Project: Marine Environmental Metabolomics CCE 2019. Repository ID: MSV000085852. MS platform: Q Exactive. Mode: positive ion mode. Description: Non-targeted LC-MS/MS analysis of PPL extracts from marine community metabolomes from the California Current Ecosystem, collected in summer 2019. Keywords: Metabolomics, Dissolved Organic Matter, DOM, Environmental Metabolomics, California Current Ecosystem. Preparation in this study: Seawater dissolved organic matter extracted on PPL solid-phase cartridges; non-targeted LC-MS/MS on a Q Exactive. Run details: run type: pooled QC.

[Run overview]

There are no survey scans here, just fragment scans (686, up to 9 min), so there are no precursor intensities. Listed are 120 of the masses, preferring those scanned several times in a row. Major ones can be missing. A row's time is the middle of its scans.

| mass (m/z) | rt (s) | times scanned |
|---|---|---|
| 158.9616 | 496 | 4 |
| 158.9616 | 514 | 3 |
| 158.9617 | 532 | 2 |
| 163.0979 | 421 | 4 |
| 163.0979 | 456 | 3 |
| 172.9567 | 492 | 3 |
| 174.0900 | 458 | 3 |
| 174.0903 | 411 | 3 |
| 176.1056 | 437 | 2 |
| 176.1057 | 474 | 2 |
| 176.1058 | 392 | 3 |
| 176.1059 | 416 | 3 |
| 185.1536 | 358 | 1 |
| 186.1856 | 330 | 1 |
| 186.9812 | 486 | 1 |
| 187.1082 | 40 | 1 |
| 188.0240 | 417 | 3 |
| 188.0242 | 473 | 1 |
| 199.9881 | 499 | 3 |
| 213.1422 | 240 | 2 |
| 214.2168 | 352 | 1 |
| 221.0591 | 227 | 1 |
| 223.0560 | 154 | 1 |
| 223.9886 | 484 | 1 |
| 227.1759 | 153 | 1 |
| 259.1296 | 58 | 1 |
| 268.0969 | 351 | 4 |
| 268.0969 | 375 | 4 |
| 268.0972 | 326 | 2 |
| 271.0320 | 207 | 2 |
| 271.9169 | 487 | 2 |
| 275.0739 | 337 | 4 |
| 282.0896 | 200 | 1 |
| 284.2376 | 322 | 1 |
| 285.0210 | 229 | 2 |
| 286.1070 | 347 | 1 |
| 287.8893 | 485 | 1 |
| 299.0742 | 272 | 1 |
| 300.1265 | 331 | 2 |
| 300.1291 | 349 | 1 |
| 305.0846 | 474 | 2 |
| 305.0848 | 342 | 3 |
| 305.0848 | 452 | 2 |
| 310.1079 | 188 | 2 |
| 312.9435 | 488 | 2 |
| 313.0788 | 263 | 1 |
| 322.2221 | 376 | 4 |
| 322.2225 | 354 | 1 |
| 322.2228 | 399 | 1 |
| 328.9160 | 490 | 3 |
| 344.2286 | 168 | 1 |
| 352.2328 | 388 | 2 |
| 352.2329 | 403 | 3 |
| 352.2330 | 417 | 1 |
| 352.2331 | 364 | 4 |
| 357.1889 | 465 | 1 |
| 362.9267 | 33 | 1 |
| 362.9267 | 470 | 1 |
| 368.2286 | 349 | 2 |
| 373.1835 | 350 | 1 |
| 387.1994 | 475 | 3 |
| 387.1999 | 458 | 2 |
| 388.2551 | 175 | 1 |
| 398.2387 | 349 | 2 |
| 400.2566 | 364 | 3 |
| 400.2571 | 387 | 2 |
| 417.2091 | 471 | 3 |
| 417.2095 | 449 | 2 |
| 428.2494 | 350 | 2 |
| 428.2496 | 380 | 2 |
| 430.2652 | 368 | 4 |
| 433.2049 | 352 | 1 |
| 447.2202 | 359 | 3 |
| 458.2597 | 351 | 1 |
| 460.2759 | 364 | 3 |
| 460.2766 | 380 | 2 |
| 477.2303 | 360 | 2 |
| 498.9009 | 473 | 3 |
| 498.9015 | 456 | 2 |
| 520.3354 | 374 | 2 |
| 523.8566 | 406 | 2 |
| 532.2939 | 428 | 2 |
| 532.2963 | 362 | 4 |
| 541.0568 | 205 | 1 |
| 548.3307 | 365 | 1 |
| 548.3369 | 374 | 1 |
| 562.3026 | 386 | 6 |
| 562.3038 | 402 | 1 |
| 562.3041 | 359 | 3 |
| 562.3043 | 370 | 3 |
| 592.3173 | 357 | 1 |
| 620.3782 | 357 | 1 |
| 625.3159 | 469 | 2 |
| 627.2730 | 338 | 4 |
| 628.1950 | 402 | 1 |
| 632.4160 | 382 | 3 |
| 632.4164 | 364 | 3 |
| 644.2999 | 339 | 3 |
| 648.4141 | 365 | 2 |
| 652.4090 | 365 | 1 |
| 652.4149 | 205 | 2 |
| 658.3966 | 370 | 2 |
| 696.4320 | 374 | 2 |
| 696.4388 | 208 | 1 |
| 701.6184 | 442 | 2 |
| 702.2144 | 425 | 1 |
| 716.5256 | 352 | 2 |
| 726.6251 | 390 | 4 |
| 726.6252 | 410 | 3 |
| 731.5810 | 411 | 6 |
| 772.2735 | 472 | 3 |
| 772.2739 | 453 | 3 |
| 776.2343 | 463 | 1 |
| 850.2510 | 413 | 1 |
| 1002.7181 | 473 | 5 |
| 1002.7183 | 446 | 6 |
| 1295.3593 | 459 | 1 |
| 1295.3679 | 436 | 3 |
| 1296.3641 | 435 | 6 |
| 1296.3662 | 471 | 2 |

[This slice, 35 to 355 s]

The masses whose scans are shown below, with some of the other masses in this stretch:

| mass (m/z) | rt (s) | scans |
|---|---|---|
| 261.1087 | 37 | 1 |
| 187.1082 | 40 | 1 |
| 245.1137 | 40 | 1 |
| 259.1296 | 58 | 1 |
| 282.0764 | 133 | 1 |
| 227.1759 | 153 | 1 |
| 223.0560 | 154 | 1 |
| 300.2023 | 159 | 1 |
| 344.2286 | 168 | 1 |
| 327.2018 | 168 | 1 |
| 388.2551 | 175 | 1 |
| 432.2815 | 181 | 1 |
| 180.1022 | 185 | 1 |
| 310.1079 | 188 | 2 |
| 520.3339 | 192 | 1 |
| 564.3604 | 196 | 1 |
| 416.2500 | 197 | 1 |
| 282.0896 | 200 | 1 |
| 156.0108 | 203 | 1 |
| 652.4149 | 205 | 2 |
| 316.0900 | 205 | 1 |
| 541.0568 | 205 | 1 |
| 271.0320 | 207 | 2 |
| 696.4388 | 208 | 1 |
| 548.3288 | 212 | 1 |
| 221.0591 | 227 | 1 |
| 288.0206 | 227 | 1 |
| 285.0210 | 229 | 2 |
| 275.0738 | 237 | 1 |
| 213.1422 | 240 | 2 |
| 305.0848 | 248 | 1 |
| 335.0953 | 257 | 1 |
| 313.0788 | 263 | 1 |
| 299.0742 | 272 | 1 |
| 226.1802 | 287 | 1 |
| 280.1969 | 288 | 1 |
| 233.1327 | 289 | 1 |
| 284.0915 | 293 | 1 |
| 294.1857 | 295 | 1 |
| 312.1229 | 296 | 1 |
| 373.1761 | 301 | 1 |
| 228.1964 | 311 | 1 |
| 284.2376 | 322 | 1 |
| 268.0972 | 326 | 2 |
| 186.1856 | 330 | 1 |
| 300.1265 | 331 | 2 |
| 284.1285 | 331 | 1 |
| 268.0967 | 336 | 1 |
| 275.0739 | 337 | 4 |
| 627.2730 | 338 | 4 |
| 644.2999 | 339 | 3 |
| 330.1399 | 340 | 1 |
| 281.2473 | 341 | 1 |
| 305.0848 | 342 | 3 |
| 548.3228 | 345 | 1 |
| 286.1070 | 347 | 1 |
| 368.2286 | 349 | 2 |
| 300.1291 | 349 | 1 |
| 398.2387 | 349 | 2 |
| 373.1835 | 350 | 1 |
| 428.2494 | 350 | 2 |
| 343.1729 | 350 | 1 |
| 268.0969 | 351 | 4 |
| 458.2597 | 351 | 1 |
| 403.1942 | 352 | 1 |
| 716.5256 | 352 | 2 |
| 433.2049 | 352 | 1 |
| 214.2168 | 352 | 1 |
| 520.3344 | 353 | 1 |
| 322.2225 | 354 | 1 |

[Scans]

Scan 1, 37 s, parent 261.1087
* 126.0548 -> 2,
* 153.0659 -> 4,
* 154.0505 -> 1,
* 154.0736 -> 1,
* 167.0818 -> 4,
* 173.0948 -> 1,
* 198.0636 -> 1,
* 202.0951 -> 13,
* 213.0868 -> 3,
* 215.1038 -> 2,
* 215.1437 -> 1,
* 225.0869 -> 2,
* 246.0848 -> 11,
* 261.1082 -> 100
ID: C10H17N2O6+; most likely C10H16N2O6 as [M+H]+. No structure assigned. Confidence 0.98. Class: Carboxylic acids and derivatives.
Chance of each structure for C10H16N2O6 [M+H]+:
COC1=C(N)CC(O)(CO)C(O)C1=NCC(=O)O (in silico) (0.12)
COC1=C(N)C(O)C(O)(CO)CC1=NCC(=O)O (in silico) (0.07)
not listed (0.81)
Assigned peaks:
m/z 126.0548 C6H8NO2+
m/z 153.0659 C7H9N2O2+
m/z 154.0505 C7H8NO3+
m/z 167.0818 C8H11N2O2+
m/z 198.0636 C8H10N2O4+•
m/z 213.0868 C9H13N2O4+
m/z 215.1038 C9H15N2O4+
m/z 225.0869 C10H13N2O4+
m/z 246.0848 C9H14N2O6+•
m/z 261.1082 precursor

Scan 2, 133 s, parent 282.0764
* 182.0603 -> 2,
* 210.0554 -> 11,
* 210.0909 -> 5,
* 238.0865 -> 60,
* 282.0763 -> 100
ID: The ion is C16H12NO4+. Confidence 0.98.
Assigned peaks:
m/z 210.0554 C13H8NO2+
m/z 238.0865 C15H12NO2+
m/z 282.0763 precursor

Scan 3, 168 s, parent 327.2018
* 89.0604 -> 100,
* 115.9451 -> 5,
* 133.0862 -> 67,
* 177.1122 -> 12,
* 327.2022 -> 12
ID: [M+H]+ of C14H30O8: heptaethylene glycol, OCCOCCOCCOCCOCCOCCOCCO. Confidence 0.97.
Chance of each structure for C14H30O8 [M+H]+:
heptaethylene glycol, OCCOCCOCCOCCOCCOCCOCCO (0.97)
not listed (0.03)
Assigned peaks:
m/z 89.0604 C4H9O2+ from *CCOCCO
m/z 133.0862 C6H13O3+ from *CCOCCOCCO
m/z 177.1122 C8H17O4+ from *CCOCCOCCOCCO
m/z 327.2022 precursor

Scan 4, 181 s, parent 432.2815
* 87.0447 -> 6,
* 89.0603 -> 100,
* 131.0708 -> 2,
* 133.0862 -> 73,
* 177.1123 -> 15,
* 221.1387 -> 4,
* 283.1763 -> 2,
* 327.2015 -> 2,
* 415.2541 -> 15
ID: Nonaethylene glycol, OCCOCCOCCOCCOCCOCCOCCOCCOCCO or a close isomer (C18H38O10, [M+NH4]+). Confidence 0.94. Class: Organooxygen compounds.
Chance of each structure for C18H38O10 [M+NH4]+:
Nonaethylene glycol, OCCOCCOCCOCCOCCOCCOCCOCCOCCO (0.44)
not listed (0.56)
Assigned peaks:
m/z 87.0447 C4H7O2+
m/z 89.0603 C4H9O2+
m/z 133.0862 C6H13O3+
m/z 177.1123 C8H17O4+
m/z 415.2541 C18H39O10+

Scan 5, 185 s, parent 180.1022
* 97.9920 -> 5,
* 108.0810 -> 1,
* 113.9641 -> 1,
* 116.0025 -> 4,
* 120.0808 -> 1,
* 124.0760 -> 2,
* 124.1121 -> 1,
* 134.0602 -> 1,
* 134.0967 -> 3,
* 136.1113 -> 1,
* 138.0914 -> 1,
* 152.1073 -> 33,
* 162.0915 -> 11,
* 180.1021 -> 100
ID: C10H14NO2+; most likely C10H13NO2 as [M+H]+. No structure assigned. Confidence 0.70.
Assigned peaks:
m/z 124.0760 C7H10NO+
m/z 134.0967 C9H12N+
m/z 152.1073 C9H14NO+
m/z 162.0915 C10H12NO+
m/z 180.1021 precursor

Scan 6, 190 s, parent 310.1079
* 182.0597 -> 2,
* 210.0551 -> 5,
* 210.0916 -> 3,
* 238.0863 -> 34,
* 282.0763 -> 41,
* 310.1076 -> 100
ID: Best ion formula, uncertain: C18H16NO4+. Confidence 0.58.
Assigned peaks:
m/z 210.0551 C13H8NO2+
m/z 210.0916 C14H12NO+
m/z 238.0863 C15H12NO2+
m/z 282.0763 C16H12NO4+
m/z 310.1076 precursor

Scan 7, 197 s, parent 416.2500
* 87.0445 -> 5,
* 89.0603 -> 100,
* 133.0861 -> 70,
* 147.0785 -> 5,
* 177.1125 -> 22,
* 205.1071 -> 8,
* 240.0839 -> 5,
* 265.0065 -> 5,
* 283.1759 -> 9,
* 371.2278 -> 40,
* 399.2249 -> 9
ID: C17H38NO10+; most likely C17H34O10 as [M+NH4]+. No structure assigned. Confidence 0.93.
Chance of each structure for C17H34O10 [M+NH4]+:
O=COCCOCCOCCOCCOCCOCCOCCOCCO (in silico) (0.20)
not listed (0.80)
Assigned peaks:
m/z 87.0445 C4H7O2+
m/z 89.0603 C4H9O2+
m/z 133.0861 C6H13O3+
m/z 177.1125 C8H17O4+
m/z 205.1071 C9H17O5+
m/z 283.1759 C12H27O7+
m/z 371.2278 C16H35O9+
m/z 399.2249 C17H35O10+

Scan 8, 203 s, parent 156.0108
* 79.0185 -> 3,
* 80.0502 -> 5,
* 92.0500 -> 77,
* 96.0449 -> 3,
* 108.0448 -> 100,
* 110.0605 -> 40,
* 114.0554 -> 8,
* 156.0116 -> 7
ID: [M+H-H2O]+ of C6H7NO3S: Sulfanilic acid, Nc1ccc(S(=O)(=O)O)cc1. Confidence 0.96. Class: Benzene and substituted derivatives.
Chance of each structure for C6H7NO3S [M+H-H2O]+:
Sulfanilic acid, Nc1ccc(S(=O)(=O)O)cc1 (0.96)
not listed (0.04)
Assigned peaks:
m/z 80.0502 C5H6N+
m/z 92.0500 C6H6N+ from *c1ccc(N)cc1
m/z 108.0448 C6H6NO+
m/z 156.0116 precursor

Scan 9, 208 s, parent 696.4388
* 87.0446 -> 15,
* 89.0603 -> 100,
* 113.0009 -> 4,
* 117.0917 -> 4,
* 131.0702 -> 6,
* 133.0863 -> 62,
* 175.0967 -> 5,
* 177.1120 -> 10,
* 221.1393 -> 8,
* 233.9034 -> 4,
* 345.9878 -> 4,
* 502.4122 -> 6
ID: HO-PEG15-OH, OCCOCCOCCOCCOCCOCCOCCOCCOCCOCCOCCOCCOCCOCCOCCO or a close isomer (C30H62O16, [M+NH4]+). Confidence 0.91.
Chance of each structure for C30H62O16 [M+NH4]+:
HO-PEG15-OH, OCCOCCOCCOCCOCCOCCOCCOCCOCCOCCOCCOCCOCCOCCOCCO (0.44)
not listed (0.56)
Assigned peaks:
m/z 87.0446 C4H7O2+
m/z 89.0603 C4H9O2+
m/z 131.0702 C6H11O3+
m/z 133.0863 C6H13O3+
m/z 175.0967 C8H15O4+
m/z 177.1120 C8H17O4+
m/z 221.1393 C10H21O5+
m/z 502.4122 C28H56NO6+

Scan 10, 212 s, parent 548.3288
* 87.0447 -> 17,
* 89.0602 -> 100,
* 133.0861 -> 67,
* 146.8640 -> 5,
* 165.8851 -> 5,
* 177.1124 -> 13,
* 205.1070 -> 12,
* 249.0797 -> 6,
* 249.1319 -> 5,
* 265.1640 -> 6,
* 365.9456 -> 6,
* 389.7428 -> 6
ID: C23H50NO13+; most likely C23H46O13 as [M+NH4]+. No structure assigned. Confidence 0.96. Class: Carboxylic acids and derivatives.
Chance of each structure for C23H46O13 [M+NH4]+:
O=C(O)CCOCCOCCOCCOCCOCCOCCOCCOCCOCCOCCO (0.20)
COC(=O)COCCOCCOCCOCCOCCOCCOCCOCCOCCOCCO (0.12)
O=COCCOCCOCCOCCOCCOCCOCCOCCOCCOCCOCCO (in silico) (0.11)
not listed (0.57)
Assigned peaks:
m/z 87.0447 C4H7O2+
m/z 89.0602 C4H9O2+
m/z 133.0861 C6H13O3+
m/z 177.1124 C8H17O4+
m/z 205.1070 C9H17O5+

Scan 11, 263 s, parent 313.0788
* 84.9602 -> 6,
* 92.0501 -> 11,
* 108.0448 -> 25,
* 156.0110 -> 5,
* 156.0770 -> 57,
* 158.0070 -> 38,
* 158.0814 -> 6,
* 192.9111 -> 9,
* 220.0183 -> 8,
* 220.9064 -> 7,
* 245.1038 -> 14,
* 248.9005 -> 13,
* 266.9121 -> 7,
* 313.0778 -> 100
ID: [M+H]+ of C12H14N4O4S; best candidate, uncertain: Sulfadimethoxine, COc1cc(NS(=O)(=O)c2ccc(N)cc2)nc(OC)n1. The selected precursor is its M+2 isotope peak. Confidence 0.52.

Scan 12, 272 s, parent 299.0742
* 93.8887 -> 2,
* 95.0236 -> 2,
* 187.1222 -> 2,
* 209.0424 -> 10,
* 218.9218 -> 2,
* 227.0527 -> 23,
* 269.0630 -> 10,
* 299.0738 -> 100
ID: Best ion formula, uncertain: C11H16NaO8+. Confidence 0.56.
Assigned peaks:
m/z 209.0424 C8H10NaO5+
m/z 227.0527 C8H12NaO6+
m/z 269.0630 C10H14NaO7+
m/z 299.0738 precursor

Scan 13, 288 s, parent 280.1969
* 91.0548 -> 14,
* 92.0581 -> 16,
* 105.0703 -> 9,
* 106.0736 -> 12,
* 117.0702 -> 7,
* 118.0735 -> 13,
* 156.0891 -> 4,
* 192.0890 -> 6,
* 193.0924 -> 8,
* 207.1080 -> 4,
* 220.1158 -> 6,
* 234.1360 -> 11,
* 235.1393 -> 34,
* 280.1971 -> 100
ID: Precursor loses C2H7N to 235.1393. No formula scored well. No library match.

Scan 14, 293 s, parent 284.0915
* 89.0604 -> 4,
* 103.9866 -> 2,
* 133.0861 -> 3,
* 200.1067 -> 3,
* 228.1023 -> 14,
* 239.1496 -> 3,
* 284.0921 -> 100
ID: Fragments with one fitting formula: 89.0604 C4H9O2+. Possible markers: 89.0604 (polyethylene glycol unit). Formula candidates: C16H14NO4+ 0.59. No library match.

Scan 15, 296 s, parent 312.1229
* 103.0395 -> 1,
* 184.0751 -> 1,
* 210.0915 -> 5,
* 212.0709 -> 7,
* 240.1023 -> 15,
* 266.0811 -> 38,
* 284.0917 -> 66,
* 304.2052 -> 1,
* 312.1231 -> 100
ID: C18H18NO4+; most likely C18H17NO4 as [M+H]+. No structure assigned. Confidence 0.95.
Assigned peaks:
m/z 210.0915 C14H12NO+
m/z 212.0709 C13H10NO2+
m/z 240.1023 C15H14NO2+
m/z 266.0811 C16H12NO3+
m/z 284.0917 C16H14NO4+
m/z 312.1231 precursor

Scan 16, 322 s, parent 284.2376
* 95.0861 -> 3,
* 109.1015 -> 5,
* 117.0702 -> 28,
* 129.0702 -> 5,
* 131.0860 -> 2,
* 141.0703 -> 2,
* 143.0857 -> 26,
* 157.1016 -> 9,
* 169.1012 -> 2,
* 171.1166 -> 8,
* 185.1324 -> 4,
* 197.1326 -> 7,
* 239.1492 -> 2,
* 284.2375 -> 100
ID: The ion is C20H30N+. Confidence 1.00.
Assigned peaks:
m/z 95.0861 C7H11+
m/z 109.1015 C8H13+
m/z 117.0702 C9H9+
m/z 129.0702 C10H9+
m/z 131.0860 C10H11+
m/z 141.0703 C11H9+
m/z 143.0857 C11H11+
m/z 157.1016 C12H13+
m/z 169.1012 C13H13+
m/z 185.1324 C14H17+
m/z 197.1326 C15H17+
m/z 284.2375 precursor

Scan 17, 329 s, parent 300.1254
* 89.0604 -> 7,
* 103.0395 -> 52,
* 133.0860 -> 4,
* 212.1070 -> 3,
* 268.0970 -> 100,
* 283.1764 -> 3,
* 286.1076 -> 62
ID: Best ion formula, uncertain: C17H18NO4+. Confidence 0.65.
Assigned peaks:
m/z 103.0395 C4H7O3+
m/z 268.0970 C16H14NO3+
m/z 286.1076 C16H16NO4+

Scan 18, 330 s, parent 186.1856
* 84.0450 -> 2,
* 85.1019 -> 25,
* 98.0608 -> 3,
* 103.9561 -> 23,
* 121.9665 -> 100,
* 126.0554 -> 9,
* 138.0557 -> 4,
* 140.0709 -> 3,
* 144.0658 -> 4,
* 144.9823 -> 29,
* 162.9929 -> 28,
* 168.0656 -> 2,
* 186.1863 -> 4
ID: Best ion formula, uncertain: C11H24NO+. Some main peaks are unassigned, so the spectrum may be mixed.

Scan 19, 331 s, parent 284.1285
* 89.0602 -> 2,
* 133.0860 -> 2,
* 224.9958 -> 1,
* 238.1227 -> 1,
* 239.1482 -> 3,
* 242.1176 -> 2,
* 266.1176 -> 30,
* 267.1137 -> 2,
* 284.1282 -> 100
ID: C17H18NO3+; most likely C17H17NO3 as [M+H]+. No structure assigned. Confidence 0.96.
Chance of each structure for C17H17NO3 [M+H]+:
Coumarin 334, CC(=O)c1cc2cc3c4c(c2oc1=O)CCCN4CCC3 (0.40)
O=C1CC2c3ccccc3CCN2C2=C1C(=O)C(O)CC2 (0.11)
O=C1CCC23OC=CC2C2(O)CCCc4cccc(c42)N13 (0.03)
COc1ccc2c(c1)CCN1C3=C(C(=O)CC3)C(=O)CC21 (0.03)
not listed (0.43)
Assigned peaks:
m/z 238.1227 C16H16NO+
m/z 242.1176 C15H16NO2+
m/z 266.1176 C17H16NO2+
m/z 284.1282 precursor

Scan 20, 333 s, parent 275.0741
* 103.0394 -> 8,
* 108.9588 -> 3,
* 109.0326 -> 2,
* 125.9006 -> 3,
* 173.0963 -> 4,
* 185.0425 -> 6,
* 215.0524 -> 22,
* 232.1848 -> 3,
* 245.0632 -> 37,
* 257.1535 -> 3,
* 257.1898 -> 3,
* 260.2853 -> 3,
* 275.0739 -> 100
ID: The ion is best explained as C15H15O3S+.
Assigned peaks:
m/z 103.0394 C4H7O3+
m/z 109.0326 C3H9O2S+
m/z 173.0963 C12H13O+
m/z 185.0425 C12H9S+
m/z 215.0524 C13H11OS+
m/z 245.0632 C14H13O2S+
m/z 275.0739 precursor

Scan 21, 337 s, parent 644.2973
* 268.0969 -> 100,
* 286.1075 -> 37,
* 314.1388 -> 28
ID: Best ion formula, uncertain: C36H42N3O8+. Another ion of the same compound would help confirm this. Confidence 0.88.
Assigned peaks:
m/z 268.0969 C16H14NO3+
m/z 286.1075 C16H16NO4+
m/z 314.1388 C18H20NO4+

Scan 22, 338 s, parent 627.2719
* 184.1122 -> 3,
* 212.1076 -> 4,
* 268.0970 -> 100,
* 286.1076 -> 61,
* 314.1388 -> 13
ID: The ion is C36H39N2O8+. Confidence 0.99.
Assigned peaks:
m/z 212.1076 C14H14NO+
m/z 268.0970 C16H14NO3+
m/z 286.1076 C16H16NO4+
m/z 314.1388 C18H20NO4+

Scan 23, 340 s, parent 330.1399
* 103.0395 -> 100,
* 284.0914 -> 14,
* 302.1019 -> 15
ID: Best ion formula, uncertain: C11H24NO10+. Another ion of the same compound would help confirm this. Confidence 0.71.
Assigned peaks:
m/z 103.0395 C4H7O3+

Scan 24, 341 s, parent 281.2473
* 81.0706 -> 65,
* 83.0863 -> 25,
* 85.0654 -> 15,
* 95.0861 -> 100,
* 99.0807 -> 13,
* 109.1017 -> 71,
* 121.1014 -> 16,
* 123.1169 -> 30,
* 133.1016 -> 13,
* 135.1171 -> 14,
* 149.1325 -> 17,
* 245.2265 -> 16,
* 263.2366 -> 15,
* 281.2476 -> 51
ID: The ion is C18H33O2+. Confidence 1.00. Class: Fatty Acyls.
Assigned peaks:
m/z 81.0706 C6H9+
m/z 83.0863 C6H11+
m/z 85.0654 C5H9O+
m/z 95.0861 C7H11+
m/z 99.0807 C6H11O+
m/z 109.1017 C8H13+
m/z 121.1014 C9H13+
m/z 123.1169 C9H15+
m/z 133.1016 C10H13+
m/z 135.1171 C10H15+
m/z 149.1325 C11H17+
m/z 245.2265 C18H29+
m/z 281.2476 precursor

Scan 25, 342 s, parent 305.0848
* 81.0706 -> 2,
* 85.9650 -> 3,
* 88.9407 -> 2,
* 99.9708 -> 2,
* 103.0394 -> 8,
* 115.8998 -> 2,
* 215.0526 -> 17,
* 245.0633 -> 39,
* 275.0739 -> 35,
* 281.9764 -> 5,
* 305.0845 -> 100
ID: Best ion formula, uncertain: C10H18NaO9+. Confidence 0.62.
Assigned peaks:
m/z 81.0706 C6H9+
m/z 103.0394 C4H7O3+
m/z 215.0526 C7H12NaO6+
m/z 245.0633 C8H14NaO7+
m/z 275.0739 C9H16NaO8+
m/z 305.0845 precursor

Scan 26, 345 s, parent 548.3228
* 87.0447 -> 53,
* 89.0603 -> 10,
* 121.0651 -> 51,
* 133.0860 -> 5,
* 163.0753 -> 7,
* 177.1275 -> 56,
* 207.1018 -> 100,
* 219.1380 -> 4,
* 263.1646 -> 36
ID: Likely Cc1cc(CCC(=O)OCCOCCOCCOC(=O)CCc2cc(C)c(O)c(C(C)(C)C)c2)ccc1O (C30H42O8, [M+NH4]+). Confidence 0.72. Class: Benzene and substituted derivatives.
Chance of each structure for C30H42O8 [M+NH4]+:
Cc1cc(CCC(=O)OCCOCCOCCOC(=O)CCc2cc(C)c(O)c(C(C)(C)C)c2)ccc1O (0.72)
not listed (0.28)
Assigned peaks:
m/z 87.0447 C4H7O2+
m/z 121.0651 C8H9O+ from *Cc1ccc(O)c(C)c1
m/z 163.0753 C10H11O2+ from *C(=O)CCc1ccc(O)c(C)c1
m/z 177.1275 C12H17O+ from *Cc1cc(C)c(O)c(C(C)(C)C)c1
m/z 207.1018 C12H15O3+ from *CCOC(=O)CCc1ccc(O)c(C)c1
m/z 219.1380 C14H19O2+ from *C(=O)CCc1cc(C)c(O)c(C(C)(C)C)c1
m/z 263.1646 C16H23O3+ from *CCOC(=O)CCc1cc(C)c(O)c(C(C)(C)C)c1

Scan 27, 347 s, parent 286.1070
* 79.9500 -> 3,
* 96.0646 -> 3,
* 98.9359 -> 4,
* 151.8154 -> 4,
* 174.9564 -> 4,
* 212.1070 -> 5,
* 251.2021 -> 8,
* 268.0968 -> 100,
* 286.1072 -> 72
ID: [M+H]+ of C16H15NO4; best candidate, uncertain: Coumarin 343, O=C(O)c1cc2cc3c4c(c2oc1=O)CCCN4CCC3. Confidence 0.61.
Chance of each structure for C16H15NO4 [M+H]+:
Coumarin 343, O=C(O)c1cc2cc3c4c(c2oc1=O)CCCN4CCC3 (0.61)
Cc1ccc2c(c1)-c1[nH]c(=O)c(C(=O)O)cc1C(C)CO2 (0.12)
not listed (0.27)
Assigned peaks:
m/z 212.1070 C14H14NO+
m/z 268.0968 C16H14NO3+
m/z 286.1072 precursor

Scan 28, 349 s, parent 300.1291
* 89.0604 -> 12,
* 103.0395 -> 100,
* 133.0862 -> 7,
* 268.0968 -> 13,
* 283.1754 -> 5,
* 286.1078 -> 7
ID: Formula candidates: C10H22NO9+ 0.60. Under C10H22NO9+: assigned ions: 133.0862 C6H13O3+, 103.0395 C4H7O3+, 89.0604 C4H9O2+. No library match.

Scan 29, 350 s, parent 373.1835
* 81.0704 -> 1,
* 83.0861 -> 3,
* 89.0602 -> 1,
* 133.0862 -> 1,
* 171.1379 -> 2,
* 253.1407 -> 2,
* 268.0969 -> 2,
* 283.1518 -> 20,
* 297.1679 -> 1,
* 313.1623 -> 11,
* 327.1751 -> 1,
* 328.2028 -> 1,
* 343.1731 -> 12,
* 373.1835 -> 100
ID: C16H30NaO8+; most likely C16H30O8 as [M+Na]+. No structure assigned. Confidence 0.81.
Assigned peaks:
m/z 83.0861 C6H11+
m/z 89.0602 C4H9O2+
m/z 133.0862 C6H13O3+
m/z 171.1379 C10H19O2+
m/z 283.1518 C13H24NaO5+
m/z 313.1623 C14H26NaO6+
m/z 343.1731 C15H28NaO7+
m/z 373.1835 precursor

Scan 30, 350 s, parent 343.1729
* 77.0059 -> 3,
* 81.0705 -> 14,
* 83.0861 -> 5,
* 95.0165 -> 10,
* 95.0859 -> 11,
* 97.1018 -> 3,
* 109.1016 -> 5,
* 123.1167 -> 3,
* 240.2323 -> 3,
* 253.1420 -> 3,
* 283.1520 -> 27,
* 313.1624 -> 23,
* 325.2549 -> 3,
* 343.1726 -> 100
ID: C15H28NaO7+; most likely C15H28O7 as [M+Na]+. No structure assigned. Another ion of the same compound would help confirm this. Confidence 0.78.
Assigned peaks:
m/z 81.0705 C6H9+
m/z 83.0861 C6H11+
m/z 95.0859 C7H11+
m/z 97.1018 C7H13+
m/z 109.1016 C8H13+
m/z 123.1167 C9H15+
m/z 253.1420 C12H22NaO4+
m/z 283.1520 C13H24NaO5+
m/z 313.1624 C14H26NaO6+
m/z 343.1726 precursor

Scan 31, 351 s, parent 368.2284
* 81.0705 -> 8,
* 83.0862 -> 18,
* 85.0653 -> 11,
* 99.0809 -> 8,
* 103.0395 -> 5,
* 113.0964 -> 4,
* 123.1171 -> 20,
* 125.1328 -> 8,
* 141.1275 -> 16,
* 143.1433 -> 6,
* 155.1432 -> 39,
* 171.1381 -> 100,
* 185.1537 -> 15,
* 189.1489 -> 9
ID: Comes out with scan 29, and together they fit one molecule, C16H30O8, as [M+Na]+ there and [M+NH4]+ here. The ion is then C16H34NO8+.
Assigned peaks:
m/z 81.0705 C6H9+
m/z 83.0862 C6H11+
m/z 85.0653 C5H9O+
m/z 99.0809 C6H11O+
m/z 103.0395 C4H7O3+
m/z 113.0964 C7H13O+
m/z 123.1171 C9H15+
m/z 125.1328 C9H17+
m/z 141.1275 C9H17O+
m/z 143.1433 C9H19O+
m/z 155.1432 C10H19O+
m/z 171.1381 C10H19O2+
m/z 185.1537 C11H21O2+
m/z 189.1489 C10H21O3+

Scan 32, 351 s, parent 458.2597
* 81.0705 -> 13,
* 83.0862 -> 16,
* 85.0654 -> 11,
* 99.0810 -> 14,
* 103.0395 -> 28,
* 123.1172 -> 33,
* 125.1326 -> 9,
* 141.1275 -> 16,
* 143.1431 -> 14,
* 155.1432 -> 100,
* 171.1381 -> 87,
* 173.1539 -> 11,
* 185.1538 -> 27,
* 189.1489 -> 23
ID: Formula candidates: C19H40NO11+ 0.83. The first would be C19H36O11 as [M+NH4]+. Under C19H40NO11+: fragment formulas: 189.1489 C10H21O3+, 185.1538 C11H21O2+, 173.1539 C10H21O2+, 171.1381 C10H19O2+, 155.1432 C10H19O+, 143.1431 C9H19O+, 141.1275 C9H17O+, 125.1326 C9H17+, 123.1172 C9H15+, 103.0395 C4H7O3+, 99.0810 C6H11O+, 85.0654 C5H9O+, 83.0862 C6H11+, 81.0705 C6H9+. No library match.

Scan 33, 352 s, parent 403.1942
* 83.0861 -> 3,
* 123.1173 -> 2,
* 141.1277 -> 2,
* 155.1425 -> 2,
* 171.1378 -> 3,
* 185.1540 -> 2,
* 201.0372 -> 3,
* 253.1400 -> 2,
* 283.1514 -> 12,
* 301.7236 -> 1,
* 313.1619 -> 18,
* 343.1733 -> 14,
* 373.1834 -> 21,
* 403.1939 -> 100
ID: Best ion formula, uncertain: C17H32NaO9+. Confidence 0.70.
Assigned peaks:
m/z 83.0861 C6H11+
m/z 123.1173 C9H15+
m/z 141.1277 C9H17O+
m/z 171.1378 C10H19O2+
m/z 185.1540 C11H21O2+
m/z 201.0372 C6H10NaO6+
m/z 283.1514 C13H24NaO5+
m/z 313.1619 C14H26NaO6+
m/z 343.1733 C15H28NaO7+
m/z 373.1834 C16H30NaO8+
m/z 403.1939 precursor

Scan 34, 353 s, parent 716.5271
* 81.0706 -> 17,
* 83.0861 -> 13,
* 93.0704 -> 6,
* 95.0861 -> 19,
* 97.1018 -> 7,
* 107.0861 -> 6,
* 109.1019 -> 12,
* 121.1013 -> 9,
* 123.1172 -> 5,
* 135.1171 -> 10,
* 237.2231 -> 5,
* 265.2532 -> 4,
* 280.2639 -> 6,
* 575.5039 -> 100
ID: Level 3: PE 34:2 | C39H74NO8P | [M+H]+.
Assigned peaks:
m/z 81.0706 C6H9+
m/z 83.0861 C6H11+
m/z 93.0704 C7H9+
m/z 95.0861 C7H11+
m/z 97.1018 C7H13+
m/z 107.0861 C8H11+
m/z 109.1019 C8H13+
m/z 121.1013 C9H13+
m/z 123.1172 C9H15+
m/z 135.1171 C10H15+
m/z 237.2231 C16H29O+
m/z 265.2532 C18H33O+
m/z 280.2639 C18H34NO+
m/z 575.5039 C37H67O4+

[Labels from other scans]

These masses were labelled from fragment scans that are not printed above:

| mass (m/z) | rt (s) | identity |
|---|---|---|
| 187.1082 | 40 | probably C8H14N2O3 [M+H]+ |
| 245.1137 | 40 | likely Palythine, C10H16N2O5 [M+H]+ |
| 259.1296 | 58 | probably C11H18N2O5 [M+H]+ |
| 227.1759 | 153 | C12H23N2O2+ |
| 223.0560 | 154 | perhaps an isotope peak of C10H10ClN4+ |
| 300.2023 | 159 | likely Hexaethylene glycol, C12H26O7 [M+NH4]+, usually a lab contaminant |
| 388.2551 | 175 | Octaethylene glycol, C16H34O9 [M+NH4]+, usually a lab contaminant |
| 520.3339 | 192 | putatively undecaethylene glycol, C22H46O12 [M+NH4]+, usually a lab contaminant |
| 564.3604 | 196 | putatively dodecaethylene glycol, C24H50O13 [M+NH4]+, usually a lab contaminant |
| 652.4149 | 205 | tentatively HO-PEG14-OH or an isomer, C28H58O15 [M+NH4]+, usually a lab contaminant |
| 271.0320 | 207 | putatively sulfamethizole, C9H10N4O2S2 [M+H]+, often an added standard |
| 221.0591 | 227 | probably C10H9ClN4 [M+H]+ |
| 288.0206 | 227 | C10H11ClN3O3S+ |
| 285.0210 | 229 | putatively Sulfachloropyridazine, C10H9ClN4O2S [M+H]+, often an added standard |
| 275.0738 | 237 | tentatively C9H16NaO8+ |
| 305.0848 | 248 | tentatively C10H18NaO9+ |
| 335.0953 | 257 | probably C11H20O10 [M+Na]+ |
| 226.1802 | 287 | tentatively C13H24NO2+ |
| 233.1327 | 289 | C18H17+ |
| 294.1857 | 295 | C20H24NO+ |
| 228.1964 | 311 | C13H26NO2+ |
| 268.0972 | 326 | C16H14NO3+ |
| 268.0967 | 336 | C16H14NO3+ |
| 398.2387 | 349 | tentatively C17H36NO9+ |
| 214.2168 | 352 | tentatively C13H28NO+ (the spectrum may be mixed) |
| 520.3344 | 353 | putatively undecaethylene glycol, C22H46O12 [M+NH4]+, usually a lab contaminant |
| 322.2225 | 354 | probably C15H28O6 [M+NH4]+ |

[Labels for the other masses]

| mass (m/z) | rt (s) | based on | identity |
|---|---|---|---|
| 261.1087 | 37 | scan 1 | probably C10H16N2O6 [M+H]+ |
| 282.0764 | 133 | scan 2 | C16H12NO4+ |
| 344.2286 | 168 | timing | probably [M+NH4]+ of the molecule that gives 327.2018 (heptaethylene glycol), usually a lab contaminant |
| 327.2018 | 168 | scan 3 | heptaethylene glycol, C14H30O8 [M+H]+, usually a lab contaminant |
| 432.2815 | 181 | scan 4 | Nonaethylene glycol or an isomer, C18H38O10 [M+NH4]+, usually a lab contaminant |
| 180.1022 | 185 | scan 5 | probably C10H13NO2 [M+H]+ |
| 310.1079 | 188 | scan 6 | tentatively C18H16NO4+ |
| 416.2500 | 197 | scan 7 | probably C17H34O10 [M+NH4]+ |
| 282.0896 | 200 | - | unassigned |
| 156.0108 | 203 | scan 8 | Sulfanilic acid, C6H7NO3S [M+H-H2O]+, usually a lab contaminant |
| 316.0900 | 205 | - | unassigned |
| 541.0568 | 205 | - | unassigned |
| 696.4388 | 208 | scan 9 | HO-PEG15-OH or an isomer, C30H62O16 [M+NH4]+, usually a lab contaminant |
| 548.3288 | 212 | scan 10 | probably C23H46O13 [M+NH4]+ |
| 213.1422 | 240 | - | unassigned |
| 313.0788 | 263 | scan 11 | perhaps an isotope peak of C12H15N4O4S+ |
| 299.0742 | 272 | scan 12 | tentatively C11H16NaO8+ |
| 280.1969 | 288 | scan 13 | unassigned |
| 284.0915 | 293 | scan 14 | unassigned |
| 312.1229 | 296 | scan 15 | probably C18H17NO4 [M+H]+ |
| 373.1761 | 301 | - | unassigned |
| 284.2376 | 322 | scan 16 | C20H30N+ |
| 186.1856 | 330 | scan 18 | tentatively C11H24NO+ (the spectrum may be mixed) |
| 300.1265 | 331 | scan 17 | tentatively C17H18NO4+ |
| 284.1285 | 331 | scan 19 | probably C17H17NO3 [M+H]+ |
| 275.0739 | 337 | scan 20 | C15H15O3S+ |
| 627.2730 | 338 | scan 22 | C36H39N2O8+ |
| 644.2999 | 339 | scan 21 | tentatively C36H42N3O8+ |
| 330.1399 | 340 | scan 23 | tentatively C11H24NO10+ |
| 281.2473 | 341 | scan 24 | C18H33O2+ |
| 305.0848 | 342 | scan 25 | tentatively C10H18NaO9+ |
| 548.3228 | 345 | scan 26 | likely Cc1cc(CCC(=O)OCCOCCOCCOC(=O)CCc2cc(C)c(O)c(C(C)(C)C)c2)ccc1O, C30H42O8 [M+NH4]+, usually a lab contaminant |
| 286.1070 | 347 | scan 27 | tentatively Coumarin 343, C16H15NO4 [M+H]+, usually a lab contaminant |
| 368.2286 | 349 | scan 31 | probably C16H30O8 [M+NH4]+ |
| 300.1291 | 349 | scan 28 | unassigned |
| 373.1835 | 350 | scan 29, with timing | probably [M+Na]+ of the molecule that gives 368.2286 (C16H30O8) |
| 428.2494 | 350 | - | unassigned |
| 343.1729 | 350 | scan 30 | probably C15H28O7 [M+Na]+ |
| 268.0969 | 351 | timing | probably [M+H-H2O]+ of the molecule that gives 286.1070 (tentatively Coumarin 343), usually a lab contaminant |
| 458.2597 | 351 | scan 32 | unassigned |
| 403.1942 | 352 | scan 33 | tentatively C17H32NaO9+ |
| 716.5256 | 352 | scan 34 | PE 34:2, C39H74NO8P [M+H]+ |
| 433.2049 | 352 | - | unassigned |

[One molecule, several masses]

- At 168 s, 2 masses probably come from one molecule, heptaethylene glycol (C14H30O8), usually a lab contaminant: 327.2018 [M+H]+ and 344.2286 [M+NH4]+.
- At 347 s, 2 masses probably come from one molecule, tentatively Coumarin 343 (C16H15NO4), usually a lab contaminant: 286.1070 [M+H]+ and 268.0969 [M+H-H2O]+.
- At 349 s, 2 masses probably come from one molecule, C16H30O8: 368.2286 [M+NH4]+ and 373.1835 [M+Na]+.